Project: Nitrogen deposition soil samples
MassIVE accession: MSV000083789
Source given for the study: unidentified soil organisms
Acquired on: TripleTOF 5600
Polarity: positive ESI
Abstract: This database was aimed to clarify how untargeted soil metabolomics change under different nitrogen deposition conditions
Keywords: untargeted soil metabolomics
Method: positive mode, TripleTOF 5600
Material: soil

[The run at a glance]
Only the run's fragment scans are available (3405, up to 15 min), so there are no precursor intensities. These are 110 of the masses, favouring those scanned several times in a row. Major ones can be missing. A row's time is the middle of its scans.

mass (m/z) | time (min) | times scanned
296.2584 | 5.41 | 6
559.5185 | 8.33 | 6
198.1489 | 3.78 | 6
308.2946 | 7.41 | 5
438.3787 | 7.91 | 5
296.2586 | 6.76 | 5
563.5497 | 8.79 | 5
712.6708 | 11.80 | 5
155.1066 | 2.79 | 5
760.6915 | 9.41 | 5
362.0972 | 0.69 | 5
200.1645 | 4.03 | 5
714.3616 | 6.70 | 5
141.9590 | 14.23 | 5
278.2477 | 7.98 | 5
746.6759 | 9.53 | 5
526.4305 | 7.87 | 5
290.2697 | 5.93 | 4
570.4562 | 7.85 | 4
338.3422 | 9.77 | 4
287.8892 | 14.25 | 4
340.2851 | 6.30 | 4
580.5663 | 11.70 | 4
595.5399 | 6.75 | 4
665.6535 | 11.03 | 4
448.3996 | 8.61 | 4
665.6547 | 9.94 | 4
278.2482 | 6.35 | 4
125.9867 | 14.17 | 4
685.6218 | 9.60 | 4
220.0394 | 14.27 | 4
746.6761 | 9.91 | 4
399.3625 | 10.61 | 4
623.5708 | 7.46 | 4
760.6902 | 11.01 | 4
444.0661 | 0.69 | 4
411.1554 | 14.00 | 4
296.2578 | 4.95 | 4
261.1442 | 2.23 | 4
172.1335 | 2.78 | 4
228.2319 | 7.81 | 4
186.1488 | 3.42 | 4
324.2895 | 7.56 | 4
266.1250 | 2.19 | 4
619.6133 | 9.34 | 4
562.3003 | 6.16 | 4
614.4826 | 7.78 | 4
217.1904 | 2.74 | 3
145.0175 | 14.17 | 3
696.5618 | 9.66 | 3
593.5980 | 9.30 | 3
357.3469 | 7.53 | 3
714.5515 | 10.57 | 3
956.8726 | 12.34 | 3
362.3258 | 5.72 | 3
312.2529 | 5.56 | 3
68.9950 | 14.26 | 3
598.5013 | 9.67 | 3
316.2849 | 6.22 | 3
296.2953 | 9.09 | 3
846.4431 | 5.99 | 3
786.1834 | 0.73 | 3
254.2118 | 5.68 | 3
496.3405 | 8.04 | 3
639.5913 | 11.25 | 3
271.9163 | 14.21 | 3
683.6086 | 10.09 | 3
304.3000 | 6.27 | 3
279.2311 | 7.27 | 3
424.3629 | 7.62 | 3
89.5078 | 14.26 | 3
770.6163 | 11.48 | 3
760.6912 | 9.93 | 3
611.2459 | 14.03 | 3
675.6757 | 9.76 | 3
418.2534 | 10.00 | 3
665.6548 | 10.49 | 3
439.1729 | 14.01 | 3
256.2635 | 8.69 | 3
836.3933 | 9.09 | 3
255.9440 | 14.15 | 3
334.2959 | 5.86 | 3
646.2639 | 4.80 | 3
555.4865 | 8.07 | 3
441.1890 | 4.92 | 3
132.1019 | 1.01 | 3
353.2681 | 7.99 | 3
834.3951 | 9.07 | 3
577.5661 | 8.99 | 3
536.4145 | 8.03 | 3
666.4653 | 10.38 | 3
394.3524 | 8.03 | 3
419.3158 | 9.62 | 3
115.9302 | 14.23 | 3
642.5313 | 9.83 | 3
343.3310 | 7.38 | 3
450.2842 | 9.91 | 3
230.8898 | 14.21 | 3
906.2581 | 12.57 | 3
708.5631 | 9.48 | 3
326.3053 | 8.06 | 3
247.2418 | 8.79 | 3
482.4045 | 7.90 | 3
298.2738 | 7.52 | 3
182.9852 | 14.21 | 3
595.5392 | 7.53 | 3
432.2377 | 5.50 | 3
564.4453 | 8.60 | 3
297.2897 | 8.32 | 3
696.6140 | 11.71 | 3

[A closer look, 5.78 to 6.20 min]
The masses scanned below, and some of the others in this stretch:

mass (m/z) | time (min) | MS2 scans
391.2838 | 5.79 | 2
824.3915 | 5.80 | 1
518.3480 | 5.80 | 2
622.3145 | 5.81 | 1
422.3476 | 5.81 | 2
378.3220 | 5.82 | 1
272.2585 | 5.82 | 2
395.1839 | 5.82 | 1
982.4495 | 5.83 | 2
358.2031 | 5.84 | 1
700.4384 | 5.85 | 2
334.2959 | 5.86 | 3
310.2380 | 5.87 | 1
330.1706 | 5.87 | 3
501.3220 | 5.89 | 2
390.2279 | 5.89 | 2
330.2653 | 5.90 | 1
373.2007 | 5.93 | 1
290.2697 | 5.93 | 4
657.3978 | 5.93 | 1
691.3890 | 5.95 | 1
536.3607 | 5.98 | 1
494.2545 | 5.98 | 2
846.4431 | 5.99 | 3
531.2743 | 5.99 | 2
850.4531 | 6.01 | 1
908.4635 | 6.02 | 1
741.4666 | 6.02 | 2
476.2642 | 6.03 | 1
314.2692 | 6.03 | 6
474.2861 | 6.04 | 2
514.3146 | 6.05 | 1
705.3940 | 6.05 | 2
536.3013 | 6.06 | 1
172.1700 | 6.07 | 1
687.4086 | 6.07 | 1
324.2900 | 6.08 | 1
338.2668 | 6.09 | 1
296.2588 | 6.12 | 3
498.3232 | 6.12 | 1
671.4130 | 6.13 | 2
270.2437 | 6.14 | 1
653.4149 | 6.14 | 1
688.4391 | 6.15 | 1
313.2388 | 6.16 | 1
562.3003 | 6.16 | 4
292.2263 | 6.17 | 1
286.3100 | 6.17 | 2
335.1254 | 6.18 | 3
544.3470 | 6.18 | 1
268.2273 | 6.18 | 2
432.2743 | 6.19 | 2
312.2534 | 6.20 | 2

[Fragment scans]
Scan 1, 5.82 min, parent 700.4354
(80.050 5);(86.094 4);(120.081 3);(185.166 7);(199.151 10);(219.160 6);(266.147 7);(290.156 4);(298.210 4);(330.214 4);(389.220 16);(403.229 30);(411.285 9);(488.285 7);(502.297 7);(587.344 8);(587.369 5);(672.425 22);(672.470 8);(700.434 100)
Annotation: Low-mass fragments fit 120.081 C8H10N+, 80.050 C5H6N+.

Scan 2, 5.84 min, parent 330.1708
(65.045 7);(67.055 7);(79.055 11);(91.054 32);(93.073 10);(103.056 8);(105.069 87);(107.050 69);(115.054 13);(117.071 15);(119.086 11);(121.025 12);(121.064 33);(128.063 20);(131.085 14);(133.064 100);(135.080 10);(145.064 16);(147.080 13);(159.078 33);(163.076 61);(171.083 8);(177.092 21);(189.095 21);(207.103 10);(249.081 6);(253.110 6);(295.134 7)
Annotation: C19H20O4, [M+NH4]+: 2,2`-{Methylenebis[(4,1-phenylene)oxymethylene]}bis(oxirane) or an isomer (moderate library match). c1cc(OCC2CO2)ccc1Cc1ccc(OCC2CO2)cc1.
Peak formulas, by exact mass:
  163.076: C10H11O2+
  147.080: C10H11O+
  145.064: C10H9O+
  133.064: C9H9O+
  121.064: C8H9O+
  119.086: C9H11+
  117.071: C9H9+
  115.054: C9H7+
  107.050: C7H7O+
  103.056: C8H7+
  91.054: C7H7+
  79.055: C6H7+
  67.055: C5H7+

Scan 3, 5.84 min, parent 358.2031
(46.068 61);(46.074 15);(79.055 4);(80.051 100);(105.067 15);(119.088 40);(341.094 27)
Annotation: Tentative composition C21H28NO4+. Much of the strong signal is not assigned to this ion.

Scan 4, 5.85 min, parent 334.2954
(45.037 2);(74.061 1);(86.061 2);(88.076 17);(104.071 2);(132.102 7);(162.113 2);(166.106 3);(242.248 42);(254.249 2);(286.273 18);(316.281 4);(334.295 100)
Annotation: Ion C18H40NO4+, likely [M+H]+ of C18H39NO4; structure open. Likely class: Organonitrogen compounds.
Peak formulas, by exact mass:
  334.295: C18H40NO4+ precursor
  286.273: C17H36NO2+ (CH4O2 lost)
  254.249: C16H32NO+
  242.248: C15H32NO+ (C3H8O3 lost)
  166.106: C6H16NO4+
  162.113: C7H16NO3+
  132.102: C6H14NO2+
  104.071: C4H10NO2+
  88.076: C4H10NO+
  86.061: C4H8NO+
Structure candidates for C18H39NO4 [M+H]+, most likely first:
  CCCCCCCCCCCC[N+]([O-])(CCO)CCOCCO (in silico): 0.12
  3-[2,3-dihydroxypropyl(dodecyl)amino]propane-1,2-diol, CCCCCCCCCCCCN(CC(O)CO)CC(O)CO: 0.11
  not listed: 0.77

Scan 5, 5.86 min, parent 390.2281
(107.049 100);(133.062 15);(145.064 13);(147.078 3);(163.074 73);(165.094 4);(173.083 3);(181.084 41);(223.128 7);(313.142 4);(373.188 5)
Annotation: Ion C22H32NO5+, likely [M+NH4]+ of C22H28O5; structure open. Likely class: Benzene and substituted derivatives.
Peak formulas, by exact mass:
  181.084: C10H13O3+
  163.074: C10H11O2+
  145.064: C10H9O+
  107.049: C7H7O+
Structure candidates for C22H28O5 [M+NH4]+, most likely first:
  CC(C)OCC(O)COc1ccc(Cc2ccc(OCC3CO3)cc2)cc1 (in silico): 0.16
  not listed: 0.84

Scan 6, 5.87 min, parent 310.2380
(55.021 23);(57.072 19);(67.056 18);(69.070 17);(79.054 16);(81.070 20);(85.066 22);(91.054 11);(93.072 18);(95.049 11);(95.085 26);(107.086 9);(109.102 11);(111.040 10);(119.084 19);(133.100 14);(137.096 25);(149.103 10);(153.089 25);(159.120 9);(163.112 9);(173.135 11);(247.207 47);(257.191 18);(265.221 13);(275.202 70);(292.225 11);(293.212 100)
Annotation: The ion is C18H32NO3+.
Peak formulas, by exact mass:
  293.212: C18H29O3+ (NH3 lost)
  292.225: C18H30NO2+ (H2O lost)
  275.202: C18H27O2+ (H2O + NH3 lost)
  257.191: C18H25O+ (2 H2O + NH3 lost)
  247.207: C17H27O+ (CH5NO2 lost)
  163.112: C11H15O+
  137.096: C9H13O+
  133.100: C10H13+
  119.084: C9H11+
  109.102: C8H13+
  107.086: C8H11+
  95.085: C7H11+
  95.049: C6H7O+
  91.054: C7H7+
  85.066: C5H9O+
  81.070: C6H9+
  79.054: C6H7+
  69.070: C5H9+

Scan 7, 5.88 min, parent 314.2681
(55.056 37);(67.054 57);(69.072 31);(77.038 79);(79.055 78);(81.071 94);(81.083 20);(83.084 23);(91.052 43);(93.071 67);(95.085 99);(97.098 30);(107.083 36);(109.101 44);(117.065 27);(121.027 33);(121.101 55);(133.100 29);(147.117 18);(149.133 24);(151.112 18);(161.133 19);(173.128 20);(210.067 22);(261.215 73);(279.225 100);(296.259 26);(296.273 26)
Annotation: Tentative composition C18H36NO3+.
Peak formulas, by exact mass:
  296.259: C18H34NO2+ (H2O lost)
  161.133: C12H17+
  151.112: C10H15O+
  149.133: C11H17+
  147.117: C11H15+
  133.100: C10H13+
  121.101: C9H13+
  109.101: C8H13+
  95.085: C7H11+
  93.071: C7H9+
  83.084: C6H11+
  81.071: C6H9+
  79.055: C6H7+
  77.038: C6H5+
  67.054: C5H7+

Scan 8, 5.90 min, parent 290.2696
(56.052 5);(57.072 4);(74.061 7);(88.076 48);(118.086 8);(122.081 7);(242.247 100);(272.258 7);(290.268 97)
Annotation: Tentative composition C16H36NO3+.
Peak formulas, by exact mass:
  290.268: C16H36NO3+ precursor
  272.258: C16H34NO2+ (H2O lost)
  242.247: C15H32NO+ (CH4O2 lost)
  122.081: C4H12NO3+
  118.086: C5H12NO2+
  88.076: C4H10NO+
  74.061: C3H8NO+
Structure candidates for C16H36NO3 [M]+, most likely first:
  dodecyl-hydroxy-bis(2-hydroxyethyl)azanium, CCCCCCCCCCCC[N+](O)(CCO)CCO: 0.43
  not listed: 0.57

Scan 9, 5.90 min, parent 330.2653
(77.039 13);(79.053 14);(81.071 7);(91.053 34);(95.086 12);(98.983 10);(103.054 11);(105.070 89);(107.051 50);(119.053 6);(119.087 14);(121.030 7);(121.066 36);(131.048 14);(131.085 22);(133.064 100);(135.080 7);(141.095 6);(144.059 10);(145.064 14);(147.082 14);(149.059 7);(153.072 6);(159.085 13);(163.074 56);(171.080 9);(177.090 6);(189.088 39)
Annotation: Tentative composition C18H36NO4+.
Peak formulas, by exact mass:
  177.090: C11H13O2+
  163.074: C10H11O2+
  149.059: C9H9O2+
  147.082: C10H11O+
  145.064: C10H9O+
  135.080: C9H11O+
  133.064: C9H9O+
  131.085: C10H11+
  131.048: C9H7O+
  121.066: C8H9O+
  107.051: C7H7O+
  105.070: C8H9+
  103.054: C8H7+
  95.086: C7H11+
  91.053: C7H7+
  81.071: C6H9+
  79.053: C6H7+
  77.039: C6H5+

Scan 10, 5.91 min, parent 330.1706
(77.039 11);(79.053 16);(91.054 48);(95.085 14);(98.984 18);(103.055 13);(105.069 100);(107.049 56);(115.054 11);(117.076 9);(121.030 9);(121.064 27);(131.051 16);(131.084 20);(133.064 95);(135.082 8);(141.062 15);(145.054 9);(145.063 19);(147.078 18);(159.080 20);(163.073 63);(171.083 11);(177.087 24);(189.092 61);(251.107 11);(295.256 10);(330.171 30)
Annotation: Tentatively c1cc(OCC2CO2)ccc1Cc1ccc(OCC2CO2)cc1 or a related isomer (C19H20O4, [M+NH4]+). Likely class: Benzene and substituted derivatives.
Peak formulas, by exact mass:
  330.171: C19H24NO4+ precursor
  251.107: C17H15O2+
  189.092: C12H13O2+
  159.080: C11H11O+
  135.082: C9H11O+
  133.064: C9H9O+
  131.084: C10H11+
  121.064: C8H9O+
  121.030: C7H5O2+
  115.054: C9H7+
  107.049: C7H7O+
  105.069: C8H9+
  103.055: C8H7+
  95.085: C7H11+
  91.054: C7H7+
  79.053: C6H7+
  77.039: C6H5+
Structure candidates for C19H20O4 [M+NH4]+, most likely first:
  c1cc(OCC2CO2)ccc1Cc1ccc(OCC2CO2)cc1: 0.30
  c1ccc(OCC2CO2)c(Cc2ccccc2OCC2CO2)c1: 0.12
  c1ccc(OCC2CO2)c(Cc2ccc(OCC3CO3)cc2)c1: 0.07
  not listed: 0.51

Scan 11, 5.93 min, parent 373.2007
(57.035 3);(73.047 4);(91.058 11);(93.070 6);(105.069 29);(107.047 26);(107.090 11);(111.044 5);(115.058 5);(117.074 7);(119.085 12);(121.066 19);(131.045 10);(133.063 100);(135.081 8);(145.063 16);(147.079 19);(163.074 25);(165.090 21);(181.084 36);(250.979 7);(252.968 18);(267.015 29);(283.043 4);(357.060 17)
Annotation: Ion C22H29O5+, likely [M+H]+ of C22H28O5; structure open.
Peak formulas, by exact mass:
  165.090: C10H13O2+
  163.074: C10H11O2+
  135.081: C9H11O+
  133.063: C9H9O+
  121.066: C8H9O+
  119.085: C9H11+
  111.044: C6H7O2+
  105.069: C8H9+
  93.070: C7H9+

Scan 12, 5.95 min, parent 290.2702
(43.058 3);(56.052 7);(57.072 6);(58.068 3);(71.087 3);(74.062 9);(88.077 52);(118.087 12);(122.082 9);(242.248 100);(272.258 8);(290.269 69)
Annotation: Ion C16H36NO3+, likely [M+H]+ of C16H35NO3; structure open. Likely class: Organonitrogen compounds. This scan alone may not settle the call.
Peak formulas, by exact mass:
  290.269: C16H36NO3+ precursor
  272.258: C16H34NO2+ (H2O lost)
  242.248: C15H32NO+ (CH4O2 lost)
  122.082: C4H12NO3+
  118.087: C5H12NO2+
  88.077: C4H10NO+
Structure candidates for C16H35NO3 [M+H]+, most likely first:
  N,N-bis(2-hydroxyethyl)dodecan-1-amine oxide, CCCCCCCCCCCC[N+]([O-])(CCO)CCO: 0.44
  not listed: 0.56

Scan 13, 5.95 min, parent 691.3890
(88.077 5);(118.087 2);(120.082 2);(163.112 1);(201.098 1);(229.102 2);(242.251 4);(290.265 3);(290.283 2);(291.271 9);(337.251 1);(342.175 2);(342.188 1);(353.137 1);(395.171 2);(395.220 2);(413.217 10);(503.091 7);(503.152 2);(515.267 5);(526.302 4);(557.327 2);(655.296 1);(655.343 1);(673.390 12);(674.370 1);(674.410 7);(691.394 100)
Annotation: Low-mass fragments fit 120.082 C8H10N+, 118.087 C5H12NO2+, 88.077 C4H10NO+.

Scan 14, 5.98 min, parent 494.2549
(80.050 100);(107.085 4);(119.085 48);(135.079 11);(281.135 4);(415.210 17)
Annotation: Tentative formulas, best first: C29H36NO6+, score 0.65. The first would be C29H35NO6 as [M+H]+. If C29H36NO6+: fragment formulas: 415.210 C24H31O6+, 135.079 C9H11O+, 119.085 C9H11+, 80.050 C5H6N+.

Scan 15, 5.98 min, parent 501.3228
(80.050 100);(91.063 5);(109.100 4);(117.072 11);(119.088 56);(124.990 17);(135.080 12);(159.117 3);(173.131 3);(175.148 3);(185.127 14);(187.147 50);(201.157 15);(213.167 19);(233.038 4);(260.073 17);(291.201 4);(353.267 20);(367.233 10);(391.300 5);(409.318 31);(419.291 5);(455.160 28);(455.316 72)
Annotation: Tentative composition C30H45O6+. This scan alone may not settle the call. Much of the strong signal is not assigned to this ion.

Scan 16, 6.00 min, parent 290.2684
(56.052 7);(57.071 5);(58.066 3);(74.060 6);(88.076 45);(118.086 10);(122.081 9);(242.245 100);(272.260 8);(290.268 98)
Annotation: Ion C16H36NO3+, likely [M+H]+ of C16H35NO3; structure open.

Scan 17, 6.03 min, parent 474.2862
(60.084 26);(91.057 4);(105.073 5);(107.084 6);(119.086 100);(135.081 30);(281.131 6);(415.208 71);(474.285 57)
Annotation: Tentative composition C27H40NO6+. This ion alone may not settle the call.
Peak formulas, by exact mass:
  474.285: C27H40NO6+ precursor
  415.208: C24H31O6+ (C3H9N lost)
  135.081: C9H11O+
  119.086: C9H11+

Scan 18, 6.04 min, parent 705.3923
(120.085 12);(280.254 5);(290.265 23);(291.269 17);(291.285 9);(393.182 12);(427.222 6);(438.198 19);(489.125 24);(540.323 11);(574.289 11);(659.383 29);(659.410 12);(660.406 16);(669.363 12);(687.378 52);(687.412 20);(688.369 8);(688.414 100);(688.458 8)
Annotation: Losses from the precursor: H2O to 687.378, CH2O2 to 659.383.

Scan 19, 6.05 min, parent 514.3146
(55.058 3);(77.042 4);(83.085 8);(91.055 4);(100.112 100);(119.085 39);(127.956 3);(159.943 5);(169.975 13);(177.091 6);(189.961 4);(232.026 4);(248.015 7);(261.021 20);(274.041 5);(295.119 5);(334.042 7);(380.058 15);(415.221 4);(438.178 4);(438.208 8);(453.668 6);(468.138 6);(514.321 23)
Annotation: Tentative composition C30H44NO6+. This scan alone may not settle the call.
Peak formulas, by exact mass:
  514.321: C30H44NO6+ precursor
  295.119: C15H19O6+
  177.091: C11H13O2+
  119.085: C9H11+
  100.112: C6H14N+
  83.085: C6H11+

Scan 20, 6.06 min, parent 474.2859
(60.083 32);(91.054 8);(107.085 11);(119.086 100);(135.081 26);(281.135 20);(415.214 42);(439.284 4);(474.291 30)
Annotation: Tentative composition C27H40NO6+. This ion alone may not settle the call.
Peak formulas, by exact mass:
  415.214: C24H31O6+ (C3H9N lost)
  135.081: C9H11O+
  119.086: C9H11+
  107.085: C8H11+
  91.054: C7H7+

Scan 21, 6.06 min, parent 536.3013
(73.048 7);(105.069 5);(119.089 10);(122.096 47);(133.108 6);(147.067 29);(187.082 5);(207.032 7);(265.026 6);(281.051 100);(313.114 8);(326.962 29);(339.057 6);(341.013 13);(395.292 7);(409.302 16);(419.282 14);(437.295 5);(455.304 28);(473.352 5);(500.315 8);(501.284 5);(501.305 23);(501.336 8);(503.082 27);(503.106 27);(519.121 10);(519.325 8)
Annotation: Tentative composition C30H43NNaO6+. This ion alone may not settle the call. Much of the strong signal is not assigned to this ion.

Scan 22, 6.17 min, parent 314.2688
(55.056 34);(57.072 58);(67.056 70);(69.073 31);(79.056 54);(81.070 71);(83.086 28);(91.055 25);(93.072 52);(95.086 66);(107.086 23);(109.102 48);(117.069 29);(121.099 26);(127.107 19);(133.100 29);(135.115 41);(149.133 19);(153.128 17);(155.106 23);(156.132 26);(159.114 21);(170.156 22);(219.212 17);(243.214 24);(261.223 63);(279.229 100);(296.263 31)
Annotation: The ion is C18H36NO3+. This scan alone may not settle the call.

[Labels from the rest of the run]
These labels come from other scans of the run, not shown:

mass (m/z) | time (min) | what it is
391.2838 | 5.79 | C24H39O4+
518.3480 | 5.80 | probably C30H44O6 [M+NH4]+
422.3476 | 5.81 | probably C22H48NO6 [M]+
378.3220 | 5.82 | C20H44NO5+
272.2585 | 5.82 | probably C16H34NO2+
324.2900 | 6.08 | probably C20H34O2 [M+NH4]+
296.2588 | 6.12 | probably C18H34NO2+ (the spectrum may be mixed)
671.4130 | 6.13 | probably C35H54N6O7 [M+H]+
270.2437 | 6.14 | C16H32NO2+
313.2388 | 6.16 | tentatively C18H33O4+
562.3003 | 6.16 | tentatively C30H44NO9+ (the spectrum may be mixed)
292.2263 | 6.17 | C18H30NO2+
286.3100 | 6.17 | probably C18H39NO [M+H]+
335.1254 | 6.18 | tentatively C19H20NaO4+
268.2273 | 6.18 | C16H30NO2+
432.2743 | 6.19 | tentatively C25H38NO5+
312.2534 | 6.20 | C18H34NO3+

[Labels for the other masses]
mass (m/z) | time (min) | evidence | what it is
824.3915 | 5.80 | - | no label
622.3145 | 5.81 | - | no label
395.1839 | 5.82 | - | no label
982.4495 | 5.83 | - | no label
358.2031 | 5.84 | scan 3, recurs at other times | tentatively C21H28NO4+ (the spectrum may be mixed) (perhaps background, or a peak's tail)
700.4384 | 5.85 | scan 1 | no label
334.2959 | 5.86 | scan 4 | probably C18H39NO4 [M+H]+
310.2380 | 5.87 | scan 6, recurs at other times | C18H32NO3+ (perhaps background, or a peak's tail)
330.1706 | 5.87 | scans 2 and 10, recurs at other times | tentatively 2,2`-{Methylenebis[(4,1-phenylene)oxymethylene]}bis(oxirane) or an isomer, C19H20O4 [M+NH4]+, usually a lab contaminant (perhaps background, or a peak's tail)
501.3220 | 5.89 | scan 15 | tentatively C30H45O6+ (the spectrum may be mixed)
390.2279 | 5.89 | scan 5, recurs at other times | probably C22H28O5 [M+NH4]+ (perhaps background, or a peak's tail)
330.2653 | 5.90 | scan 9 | tentatively C18H36NO4+
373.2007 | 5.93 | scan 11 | probably C22H28O5 [M+H]+
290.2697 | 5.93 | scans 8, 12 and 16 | probably C16H35NO3 [M+H]+
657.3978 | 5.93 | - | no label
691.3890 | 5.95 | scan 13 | no label
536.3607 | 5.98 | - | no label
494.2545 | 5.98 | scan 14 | no label
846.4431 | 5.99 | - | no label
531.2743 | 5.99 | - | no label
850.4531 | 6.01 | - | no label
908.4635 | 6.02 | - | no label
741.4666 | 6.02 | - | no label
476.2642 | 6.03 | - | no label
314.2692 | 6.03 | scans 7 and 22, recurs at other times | tentatively C18H36NO3+ (perhaps background, or a peak's tail)
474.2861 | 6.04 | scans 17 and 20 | tentatively C27H40NO6+
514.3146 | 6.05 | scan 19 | tentatively C30H44NO6+
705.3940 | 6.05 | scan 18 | no label
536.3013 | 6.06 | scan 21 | tentatively C30H43NNaO6+ (the spectrum may be mixed)
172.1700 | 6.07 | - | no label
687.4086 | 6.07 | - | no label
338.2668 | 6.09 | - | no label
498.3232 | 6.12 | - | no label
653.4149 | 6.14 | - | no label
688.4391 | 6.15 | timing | probably [M+NH4]+ of the molecule that gives 671.4130 (C35H54N6O7)
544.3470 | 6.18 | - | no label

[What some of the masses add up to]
- At 6.13 min, 2 masses probably come from one molecule, C35H54N6O7: 671.4130 [M+H]+ and 688.4391 [M+NH4]+.